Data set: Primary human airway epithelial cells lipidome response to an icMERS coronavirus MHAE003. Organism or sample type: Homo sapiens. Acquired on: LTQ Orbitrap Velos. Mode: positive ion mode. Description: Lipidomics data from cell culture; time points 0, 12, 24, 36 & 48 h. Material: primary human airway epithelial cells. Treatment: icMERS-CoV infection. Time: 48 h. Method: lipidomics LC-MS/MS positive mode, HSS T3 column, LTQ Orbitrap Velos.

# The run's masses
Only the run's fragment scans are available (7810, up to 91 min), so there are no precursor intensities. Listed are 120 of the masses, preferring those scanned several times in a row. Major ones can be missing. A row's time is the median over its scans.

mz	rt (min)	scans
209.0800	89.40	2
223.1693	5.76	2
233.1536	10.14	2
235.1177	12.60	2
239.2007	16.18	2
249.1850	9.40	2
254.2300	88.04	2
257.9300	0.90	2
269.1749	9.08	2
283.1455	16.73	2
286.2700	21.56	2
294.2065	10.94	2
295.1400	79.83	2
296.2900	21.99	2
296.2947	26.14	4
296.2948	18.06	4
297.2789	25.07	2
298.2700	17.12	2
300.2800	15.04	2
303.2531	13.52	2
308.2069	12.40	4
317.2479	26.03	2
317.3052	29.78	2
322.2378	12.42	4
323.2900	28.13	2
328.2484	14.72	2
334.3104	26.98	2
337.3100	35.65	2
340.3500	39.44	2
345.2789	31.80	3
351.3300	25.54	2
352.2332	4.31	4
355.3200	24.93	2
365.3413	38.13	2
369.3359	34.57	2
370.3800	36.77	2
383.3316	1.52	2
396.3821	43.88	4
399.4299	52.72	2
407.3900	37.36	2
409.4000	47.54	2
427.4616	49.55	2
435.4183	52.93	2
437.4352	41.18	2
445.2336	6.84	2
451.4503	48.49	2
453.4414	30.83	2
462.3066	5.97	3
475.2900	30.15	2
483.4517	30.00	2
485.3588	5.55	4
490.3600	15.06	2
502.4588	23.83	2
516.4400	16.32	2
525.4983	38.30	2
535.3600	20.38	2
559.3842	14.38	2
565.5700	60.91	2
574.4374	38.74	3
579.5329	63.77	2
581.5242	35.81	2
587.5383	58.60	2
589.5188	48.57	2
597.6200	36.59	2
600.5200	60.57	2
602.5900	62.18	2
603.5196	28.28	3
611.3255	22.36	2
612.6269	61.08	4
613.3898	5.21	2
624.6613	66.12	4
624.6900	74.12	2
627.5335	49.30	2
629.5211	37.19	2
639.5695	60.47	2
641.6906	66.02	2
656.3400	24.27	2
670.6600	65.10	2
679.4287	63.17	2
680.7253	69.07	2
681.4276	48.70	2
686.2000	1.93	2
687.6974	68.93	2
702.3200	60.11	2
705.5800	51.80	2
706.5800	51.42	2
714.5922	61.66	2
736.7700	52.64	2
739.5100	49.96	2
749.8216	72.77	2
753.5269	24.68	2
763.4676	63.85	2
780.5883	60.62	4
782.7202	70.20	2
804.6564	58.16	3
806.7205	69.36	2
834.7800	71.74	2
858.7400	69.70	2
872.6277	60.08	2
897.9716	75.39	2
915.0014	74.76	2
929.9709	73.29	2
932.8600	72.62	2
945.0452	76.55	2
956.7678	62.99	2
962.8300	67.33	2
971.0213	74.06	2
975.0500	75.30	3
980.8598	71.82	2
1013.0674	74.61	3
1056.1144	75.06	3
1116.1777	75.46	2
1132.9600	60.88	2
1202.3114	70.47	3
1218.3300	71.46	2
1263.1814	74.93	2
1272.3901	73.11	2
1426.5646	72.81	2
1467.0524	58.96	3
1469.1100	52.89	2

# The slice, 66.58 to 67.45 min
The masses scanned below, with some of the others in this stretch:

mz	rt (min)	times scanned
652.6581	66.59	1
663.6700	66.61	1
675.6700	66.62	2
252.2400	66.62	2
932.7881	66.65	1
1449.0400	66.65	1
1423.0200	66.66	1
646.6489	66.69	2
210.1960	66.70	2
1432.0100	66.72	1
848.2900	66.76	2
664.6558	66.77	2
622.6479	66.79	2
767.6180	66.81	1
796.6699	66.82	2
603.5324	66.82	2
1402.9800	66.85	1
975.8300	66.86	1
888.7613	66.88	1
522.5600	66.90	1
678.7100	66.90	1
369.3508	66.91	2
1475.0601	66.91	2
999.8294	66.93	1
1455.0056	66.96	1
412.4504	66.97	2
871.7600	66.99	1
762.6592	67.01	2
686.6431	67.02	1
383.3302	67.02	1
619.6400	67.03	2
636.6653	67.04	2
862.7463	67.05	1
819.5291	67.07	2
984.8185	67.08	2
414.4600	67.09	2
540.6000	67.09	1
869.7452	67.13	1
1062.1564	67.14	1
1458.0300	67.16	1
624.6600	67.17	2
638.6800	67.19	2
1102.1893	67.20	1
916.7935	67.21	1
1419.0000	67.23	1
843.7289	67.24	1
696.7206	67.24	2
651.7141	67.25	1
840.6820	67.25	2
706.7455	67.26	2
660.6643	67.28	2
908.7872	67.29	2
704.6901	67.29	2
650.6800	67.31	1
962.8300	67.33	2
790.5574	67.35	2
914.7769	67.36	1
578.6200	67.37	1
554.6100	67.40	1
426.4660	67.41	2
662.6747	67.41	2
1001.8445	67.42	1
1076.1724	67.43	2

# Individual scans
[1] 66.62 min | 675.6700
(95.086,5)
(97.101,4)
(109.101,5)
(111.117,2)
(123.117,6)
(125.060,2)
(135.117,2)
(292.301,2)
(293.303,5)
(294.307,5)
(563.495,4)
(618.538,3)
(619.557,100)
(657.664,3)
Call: Low-mass fragments fit 123.117 C9H15+, 109.101 C8H13+, 95.086 C7H11+.

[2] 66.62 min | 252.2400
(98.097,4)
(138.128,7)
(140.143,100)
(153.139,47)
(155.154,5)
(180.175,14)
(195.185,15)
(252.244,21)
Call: Unknown.

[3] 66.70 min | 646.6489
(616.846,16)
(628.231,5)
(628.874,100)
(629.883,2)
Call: Tentative composition C43H84NO2+. A better scan would help confirm this. Much of the strong signal is not assigned to this ion.

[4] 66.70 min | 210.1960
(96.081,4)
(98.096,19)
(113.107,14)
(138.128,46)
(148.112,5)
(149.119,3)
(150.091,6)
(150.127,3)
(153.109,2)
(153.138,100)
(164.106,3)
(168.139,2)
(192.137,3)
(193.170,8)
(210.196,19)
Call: C12H24N3+; most likely C12H23N3 as [M+H]+. No structure assigned. Estimated probability 0.85.
Fragment ions: 98.096 C6H12N+ | 113.107 C6H13N2+ | 138.128 C9H16N+ | 153.138 C9H17N2+ | 193.170 C12H21N2+ | 210.196 C12H24N3+ (precursor)

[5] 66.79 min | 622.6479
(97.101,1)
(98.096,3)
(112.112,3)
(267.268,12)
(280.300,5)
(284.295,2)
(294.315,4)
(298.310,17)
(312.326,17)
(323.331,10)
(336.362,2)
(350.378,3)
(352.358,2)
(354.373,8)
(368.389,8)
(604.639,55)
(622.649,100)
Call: C41H84NO2+; most likely C41H83NO2 as [M+H]+. No structure assigned. Estimated probability 0.88.
Fragment ions: 98.096 C6H12N+ | 112.112 C7H14N+ | 267.268 C18H35O+ | 280.300 C19H38N+ | 284.295 C18H38NO+ | 294.315 C20H40N+ | 298.310 C19H40NO+ | 312.326 C20H42NO+ | 323.331 C22H43O+ | 336.362 C23H46N+ | 350.378 C24H48N+ | 354.373 C23H48NO+ | 368.389 C24H50NO+ | 604.639 C41H82NO+ | 622.649 C41H84NO2+ (precursor)

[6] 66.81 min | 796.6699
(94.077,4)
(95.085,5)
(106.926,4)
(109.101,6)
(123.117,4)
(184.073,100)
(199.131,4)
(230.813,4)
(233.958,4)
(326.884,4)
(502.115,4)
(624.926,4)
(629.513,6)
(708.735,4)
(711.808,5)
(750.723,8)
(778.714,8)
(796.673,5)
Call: Low-mass fragments fit 109.101 C8H13+, 95.085 C7H11+.

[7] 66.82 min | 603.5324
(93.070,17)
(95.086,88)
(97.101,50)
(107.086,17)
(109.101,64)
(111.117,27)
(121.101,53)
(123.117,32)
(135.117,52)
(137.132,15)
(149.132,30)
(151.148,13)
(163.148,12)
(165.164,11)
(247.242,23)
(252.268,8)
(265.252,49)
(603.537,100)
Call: C39H71O4+; most likely C39H72O5 as [M+H-H2O]+. No structure assigned. Estimated probability 0.96. Likely class: Glycerolipids.
Fragment ions: 93.070 C7H9+ | 95.086 C7H11+ | 97.101 C7H13+ | 107.086 C8H11+ | 109.101 C8H13+ | 111.117 C8H15+ | 121.101 C9H13+ | 123.117 C9H15+ | 135.117 C10H15+ | 137.132 C10H17+ | 149.132 C11H17+ | 151.148 C11H19+ | 163.148 C12H19+ | 165.164 C12H21+ | 247.242 C18H31+ | 265.252 C18H33O+ | 603.537 C39H71O4+ (precursor)

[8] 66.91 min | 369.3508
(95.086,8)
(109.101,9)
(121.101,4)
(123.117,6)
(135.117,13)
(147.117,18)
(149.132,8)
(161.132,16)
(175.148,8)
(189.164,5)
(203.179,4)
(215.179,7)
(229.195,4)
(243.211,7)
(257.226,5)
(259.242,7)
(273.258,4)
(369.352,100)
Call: The ion is C27H45+. Estimated probability 1.00. Likely class: Steroids and steroid derivatives.
Fragment ions: 95.086 C7H11+ | 109.101 C8H13+ | 121.101 C9H13+ | 123.117 C9H15+ | 135.117 C10H15+ | 147.117 C11H15+ | 149.132 C11H17+ | 161.132 C12H17+ | 175.148 C13H19+ | 189.164 C14H21+ | 203.179 C15H23+ | 215.179 C16H23+ | 229.195 C17H25+ | 243.211 C18H27+ | 257.226 C19H29+ | 259.242 C19H31+ | 273.258 C20H33+ | 369.352 C27H45+ (precursor)

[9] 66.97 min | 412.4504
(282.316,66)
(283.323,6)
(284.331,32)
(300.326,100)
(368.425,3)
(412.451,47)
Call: C27H58NO+; most likely C27H58NO as [M]+. No structure assigned. Estimated probability 0.92. Likely class: Organonitrogen compounds.
Fragment ions: 282.316 C19H40N+ | 284.331 C19H42N+ | 300.326 C19H42NO+ | 412.451 C27H58NO+ (precursor)

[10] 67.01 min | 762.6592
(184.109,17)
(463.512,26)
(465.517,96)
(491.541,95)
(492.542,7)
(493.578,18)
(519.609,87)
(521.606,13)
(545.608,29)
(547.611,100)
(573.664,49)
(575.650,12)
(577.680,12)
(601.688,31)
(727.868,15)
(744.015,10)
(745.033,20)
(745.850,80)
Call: The ion is C47H88NO6+. A better scan would help confirm this.

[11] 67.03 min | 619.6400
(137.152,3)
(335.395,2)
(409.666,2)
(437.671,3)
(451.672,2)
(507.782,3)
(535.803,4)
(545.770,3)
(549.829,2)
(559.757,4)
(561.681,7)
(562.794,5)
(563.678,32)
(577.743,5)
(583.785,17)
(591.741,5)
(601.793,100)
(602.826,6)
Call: The ion is C42H83O2+. A better scan would help confirm this.

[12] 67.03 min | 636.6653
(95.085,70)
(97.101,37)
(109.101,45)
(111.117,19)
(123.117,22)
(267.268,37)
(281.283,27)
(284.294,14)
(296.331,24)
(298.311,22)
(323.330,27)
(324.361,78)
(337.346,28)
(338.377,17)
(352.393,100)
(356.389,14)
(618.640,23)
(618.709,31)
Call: C42H86NO2+; most likely C42H85NO2 as [M+H]+. No structure assigned. Estimated probability 0.81.
Fragment ions: 95.085 C7H11+ | 97.101 C7H13+ | 109.101 C8H13+ | 111.117 C8H15+ | 123.117 C9H15+ | 267.268 C18H35O+ | 281.283 C19H37O+ | 284.294 C18H38NO+ | 296.331 C20H42N+ | 298.311 C19H40NO+ | 323.330 C22H43O+ | 324.361 C22H46N+ | 337.346 C23H45O+ | 338.377 C23H48N+ | 352.393 C24H50N+ | 356.389 C23H50NO+

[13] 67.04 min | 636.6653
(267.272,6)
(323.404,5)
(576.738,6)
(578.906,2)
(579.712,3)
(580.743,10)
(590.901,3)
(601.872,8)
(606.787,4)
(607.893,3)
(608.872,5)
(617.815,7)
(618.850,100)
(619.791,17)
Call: The ion is C42H86NO2+. A better scan would help confirm this.

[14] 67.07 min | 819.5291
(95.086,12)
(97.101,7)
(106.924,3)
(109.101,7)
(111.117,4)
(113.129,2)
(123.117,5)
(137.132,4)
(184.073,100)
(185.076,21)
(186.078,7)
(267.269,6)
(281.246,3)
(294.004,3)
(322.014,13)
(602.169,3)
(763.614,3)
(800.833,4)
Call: Low-mass fragments fit 109.101 C8H13+, 97.101 C7H13+, 95.086 C7H11+.

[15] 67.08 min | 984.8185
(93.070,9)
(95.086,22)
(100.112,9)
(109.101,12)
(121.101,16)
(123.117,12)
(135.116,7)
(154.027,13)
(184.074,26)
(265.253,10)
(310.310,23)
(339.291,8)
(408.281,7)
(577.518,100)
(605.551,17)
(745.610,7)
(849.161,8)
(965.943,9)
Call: Low-mass fragments fit 123.117 C9H15+, 121.101 C9H13+, 109.101 C8H13+, 100.112 C6H14N+, 95.086 C7H11+, 93.070 C7H9+.

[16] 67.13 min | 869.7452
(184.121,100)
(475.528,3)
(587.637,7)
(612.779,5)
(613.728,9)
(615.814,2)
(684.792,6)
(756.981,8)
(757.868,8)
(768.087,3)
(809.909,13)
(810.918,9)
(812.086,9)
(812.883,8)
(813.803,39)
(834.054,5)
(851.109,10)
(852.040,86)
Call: Tentative composition C51H102N2O6P+. A better scan would help confirm this.

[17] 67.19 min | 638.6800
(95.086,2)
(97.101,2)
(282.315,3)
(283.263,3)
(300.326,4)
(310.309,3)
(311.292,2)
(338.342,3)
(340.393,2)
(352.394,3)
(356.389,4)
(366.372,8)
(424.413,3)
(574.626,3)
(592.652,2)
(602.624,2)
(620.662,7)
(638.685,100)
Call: Tentative composition C42H88NO2+. A better scan would help confirm this. Estimated probability 0.88.
Fragment ions: 95.086 C7H11+ | 97.101 C7H13+ | 282.315 C19H40N+ | 283.263 C18H35O2+ | 300.326 C19H42NO+ | 310.309 C20H40NO+ | 311.292 C20H39O2+ | 338.342 C22H44NO+ | 340.393 C23H50N+ | 352.394 C24H50N+ | 356.389 C23H50NO+ | 574.626 C40H80N+ | 638.685 C42H88NO2+ (precursor)

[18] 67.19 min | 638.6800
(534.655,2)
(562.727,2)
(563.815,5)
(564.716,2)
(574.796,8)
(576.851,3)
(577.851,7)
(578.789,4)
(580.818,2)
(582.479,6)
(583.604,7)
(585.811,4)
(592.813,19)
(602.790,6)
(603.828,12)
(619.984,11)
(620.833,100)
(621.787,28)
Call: Tentative composition C42H88NO2+. A better scan would help confirm this.

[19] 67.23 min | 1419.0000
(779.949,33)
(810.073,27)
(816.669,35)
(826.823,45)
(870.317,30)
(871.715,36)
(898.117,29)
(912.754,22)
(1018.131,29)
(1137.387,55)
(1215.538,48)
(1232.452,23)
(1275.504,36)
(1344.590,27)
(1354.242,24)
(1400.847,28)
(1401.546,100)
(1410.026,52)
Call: Tentative composition C77H146NO17P2+. A better scan would help confirm this. Much of the strong signal is not assigned to this ion.

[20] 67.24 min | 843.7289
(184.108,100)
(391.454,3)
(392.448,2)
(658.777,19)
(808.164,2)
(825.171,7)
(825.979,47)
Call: Tentative composition C49H100N2O6P+. A better scan would help confirm this. Estimated probability 0.89.

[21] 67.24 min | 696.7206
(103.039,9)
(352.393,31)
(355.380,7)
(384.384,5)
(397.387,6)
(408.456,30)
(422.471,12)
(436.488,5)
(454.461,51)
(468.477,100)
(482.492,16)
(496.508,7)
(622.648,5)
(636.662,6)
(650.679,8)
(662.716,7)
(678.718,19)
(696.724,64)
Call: Ranked ion formulas (unconfirmed): C45H94NO3+ 0.41. Low-mass fragments fit 103.039 C4H7O3+.

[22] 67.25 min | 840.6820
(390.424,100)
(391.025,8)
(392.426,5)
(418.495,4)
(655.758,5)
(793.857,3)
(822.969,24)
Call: The ion is C49H95NO7P+. Estimated probability 0.95. Likely class: Glycerophospholipids. A better scan would help confirm this.

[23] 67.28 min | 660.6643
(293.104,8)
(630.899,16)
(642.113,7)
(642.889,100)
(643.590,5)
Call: The ion is C44H86NO2+. A better scan would help confirm this. Much of the strong signal is not assigned to this ion.

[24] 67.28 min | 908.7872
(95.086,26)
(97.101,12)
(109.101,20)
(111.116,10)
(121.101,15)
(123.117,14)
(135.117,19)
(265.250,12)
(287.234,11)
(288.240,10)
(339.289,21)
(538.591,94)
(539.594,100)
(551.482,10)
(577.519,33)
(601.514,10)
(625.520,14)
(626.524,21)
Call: Low-mass fragments fit 135.117 C10H15+, 123.117 C9H15+, 121.101 C9H13+, 111.116 C8H15+, 109.101 C8H13+, 97.101 C7H13+, 95.086 C7H11+.

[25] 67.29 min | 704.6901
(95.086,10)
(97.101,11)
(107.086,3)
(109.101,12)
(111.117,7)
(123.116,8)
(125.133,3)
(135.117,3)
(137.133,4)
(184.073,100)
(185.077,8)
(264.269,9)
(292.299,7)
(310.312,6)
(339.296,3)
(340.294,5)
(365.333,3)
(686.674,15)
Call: Low-mass fragments fit 123.116 C9H15+, 111.117 C8H15+, 109.101 C8H13+, 97.101 C7H13+, 95.086 C7H11+.

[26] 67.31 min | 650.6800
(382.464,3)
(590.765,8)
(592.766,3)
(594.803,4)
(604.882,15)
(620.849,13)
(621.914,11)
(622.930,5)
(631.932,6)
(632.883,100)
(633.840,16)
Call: Tentative composition C43H88NO2+. A better scan would help confirm this.

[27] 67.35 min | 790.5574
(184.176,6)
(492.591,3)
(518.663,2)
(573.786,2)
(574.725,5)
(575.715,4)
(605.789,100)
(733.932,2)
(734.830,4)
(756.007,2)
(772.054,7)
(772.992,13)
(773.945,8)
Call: The ion is C42H81NO10P+. A better scan would help confirm this. Much of the strong signal is not assigned to this ion.

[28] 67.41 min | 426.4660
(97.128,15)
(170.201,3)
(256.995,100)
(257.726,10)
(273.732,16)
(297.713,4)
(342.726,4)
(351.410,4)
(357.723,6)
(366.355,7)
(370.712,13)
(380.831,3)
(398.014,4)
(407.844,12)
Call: The ion is C28H60NO+. A better scan would help confirm this. Much of the strong signal is not assigned to this ion.

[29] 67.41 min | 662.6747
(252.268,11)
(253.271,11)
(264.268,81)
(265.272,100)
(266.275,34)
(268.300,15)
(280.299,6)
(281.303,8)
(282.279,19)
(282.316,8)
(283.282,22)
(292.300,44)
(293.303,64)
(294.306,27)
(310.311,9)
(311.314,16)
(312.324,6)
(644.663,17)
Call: Precursor loses H2O to 644.663.

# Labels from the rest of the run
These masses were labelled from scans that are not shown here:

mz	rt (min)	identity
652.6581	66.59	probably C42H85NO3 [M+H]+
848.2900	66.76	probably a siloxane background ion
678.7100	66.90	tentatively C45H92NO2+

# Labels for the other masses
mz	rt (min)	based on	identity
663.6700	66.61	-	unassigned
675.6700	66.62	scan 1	unassigned
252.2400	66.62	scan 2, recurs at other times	unassigned (perhaps background, or a peak's tail)
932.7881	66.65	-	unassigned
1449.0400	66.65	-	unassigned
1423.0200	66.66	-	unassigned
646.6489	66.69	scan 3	tentatively C43H84NO2+ (the spectrum may be mixed)
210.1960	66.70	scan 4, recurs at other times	probably C12H23N3 [M+H]+ (perhaps background, or a peak's tail)
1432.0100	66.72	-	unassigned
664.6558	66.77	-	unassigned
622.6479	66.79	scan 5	probably C41H83NO2 [M+H]+
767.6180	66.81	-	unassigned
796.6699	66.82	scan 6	unassigned
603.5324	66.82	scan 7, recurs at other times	probably C39H72O5 [M+H-H2O]+ (perhaps background, or a peak's tail)
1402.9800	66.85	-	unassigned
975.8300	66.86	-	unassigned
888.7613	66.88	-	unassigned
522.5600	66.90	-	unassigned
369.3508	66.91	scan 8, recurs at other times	C27H45+ (perhaps background, or a peak's tail)
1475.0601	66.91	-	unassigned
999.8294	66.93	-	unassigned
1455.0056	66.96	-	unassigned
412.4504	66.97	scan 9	probably C27H58NO [M]+
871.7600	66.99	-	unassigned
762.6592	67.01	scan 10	probably C47H88NO6+
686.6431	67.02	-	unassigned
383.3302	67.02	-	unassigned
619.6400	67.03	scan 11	probably C42H83O2+
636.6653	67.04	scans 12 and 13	probably C42H85NO2 [M+H]+
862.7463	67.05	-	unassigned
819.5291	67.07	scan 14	unassigned
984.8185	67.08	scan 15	unassigned
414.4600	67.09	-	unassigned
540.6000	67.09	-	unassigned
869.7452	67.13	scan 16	tentatively C51H102N2O6P+
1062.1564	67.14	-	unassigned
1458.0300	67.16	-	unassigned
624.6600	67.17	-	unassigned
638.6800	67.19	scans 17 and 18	tentatively C42H88NO2+
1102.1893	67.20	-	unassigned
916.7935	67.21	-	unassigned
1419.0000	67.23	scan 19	tentatively C77H146NO17P2+ (the spectrum may be mixed)
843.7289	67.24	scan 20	tentatively C49H100N2O6P+
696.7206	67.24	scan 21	unassigned
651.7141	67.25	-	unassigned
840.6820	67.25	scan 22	probably C49H95NO7P+
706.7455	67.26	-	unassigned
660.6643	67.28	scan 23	probably C44H86NO2+ (the spectrum may be mixed)
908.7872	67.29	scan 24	unassigned
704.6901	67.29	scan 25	unassigned
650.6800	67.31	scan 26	tentatively C43H88NO2+
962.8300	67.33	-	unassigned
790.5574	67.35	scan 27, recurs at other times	probably C42H81NO10P+ (the spectrum may be mixed) (perhaps background, or a peak's tail)
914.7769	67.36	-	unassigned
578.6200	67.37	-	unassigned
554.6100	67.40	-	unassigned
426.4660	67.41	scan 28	probably C28H60NO+ (the spectrum may be mixed)
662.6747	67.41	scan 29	unassigned
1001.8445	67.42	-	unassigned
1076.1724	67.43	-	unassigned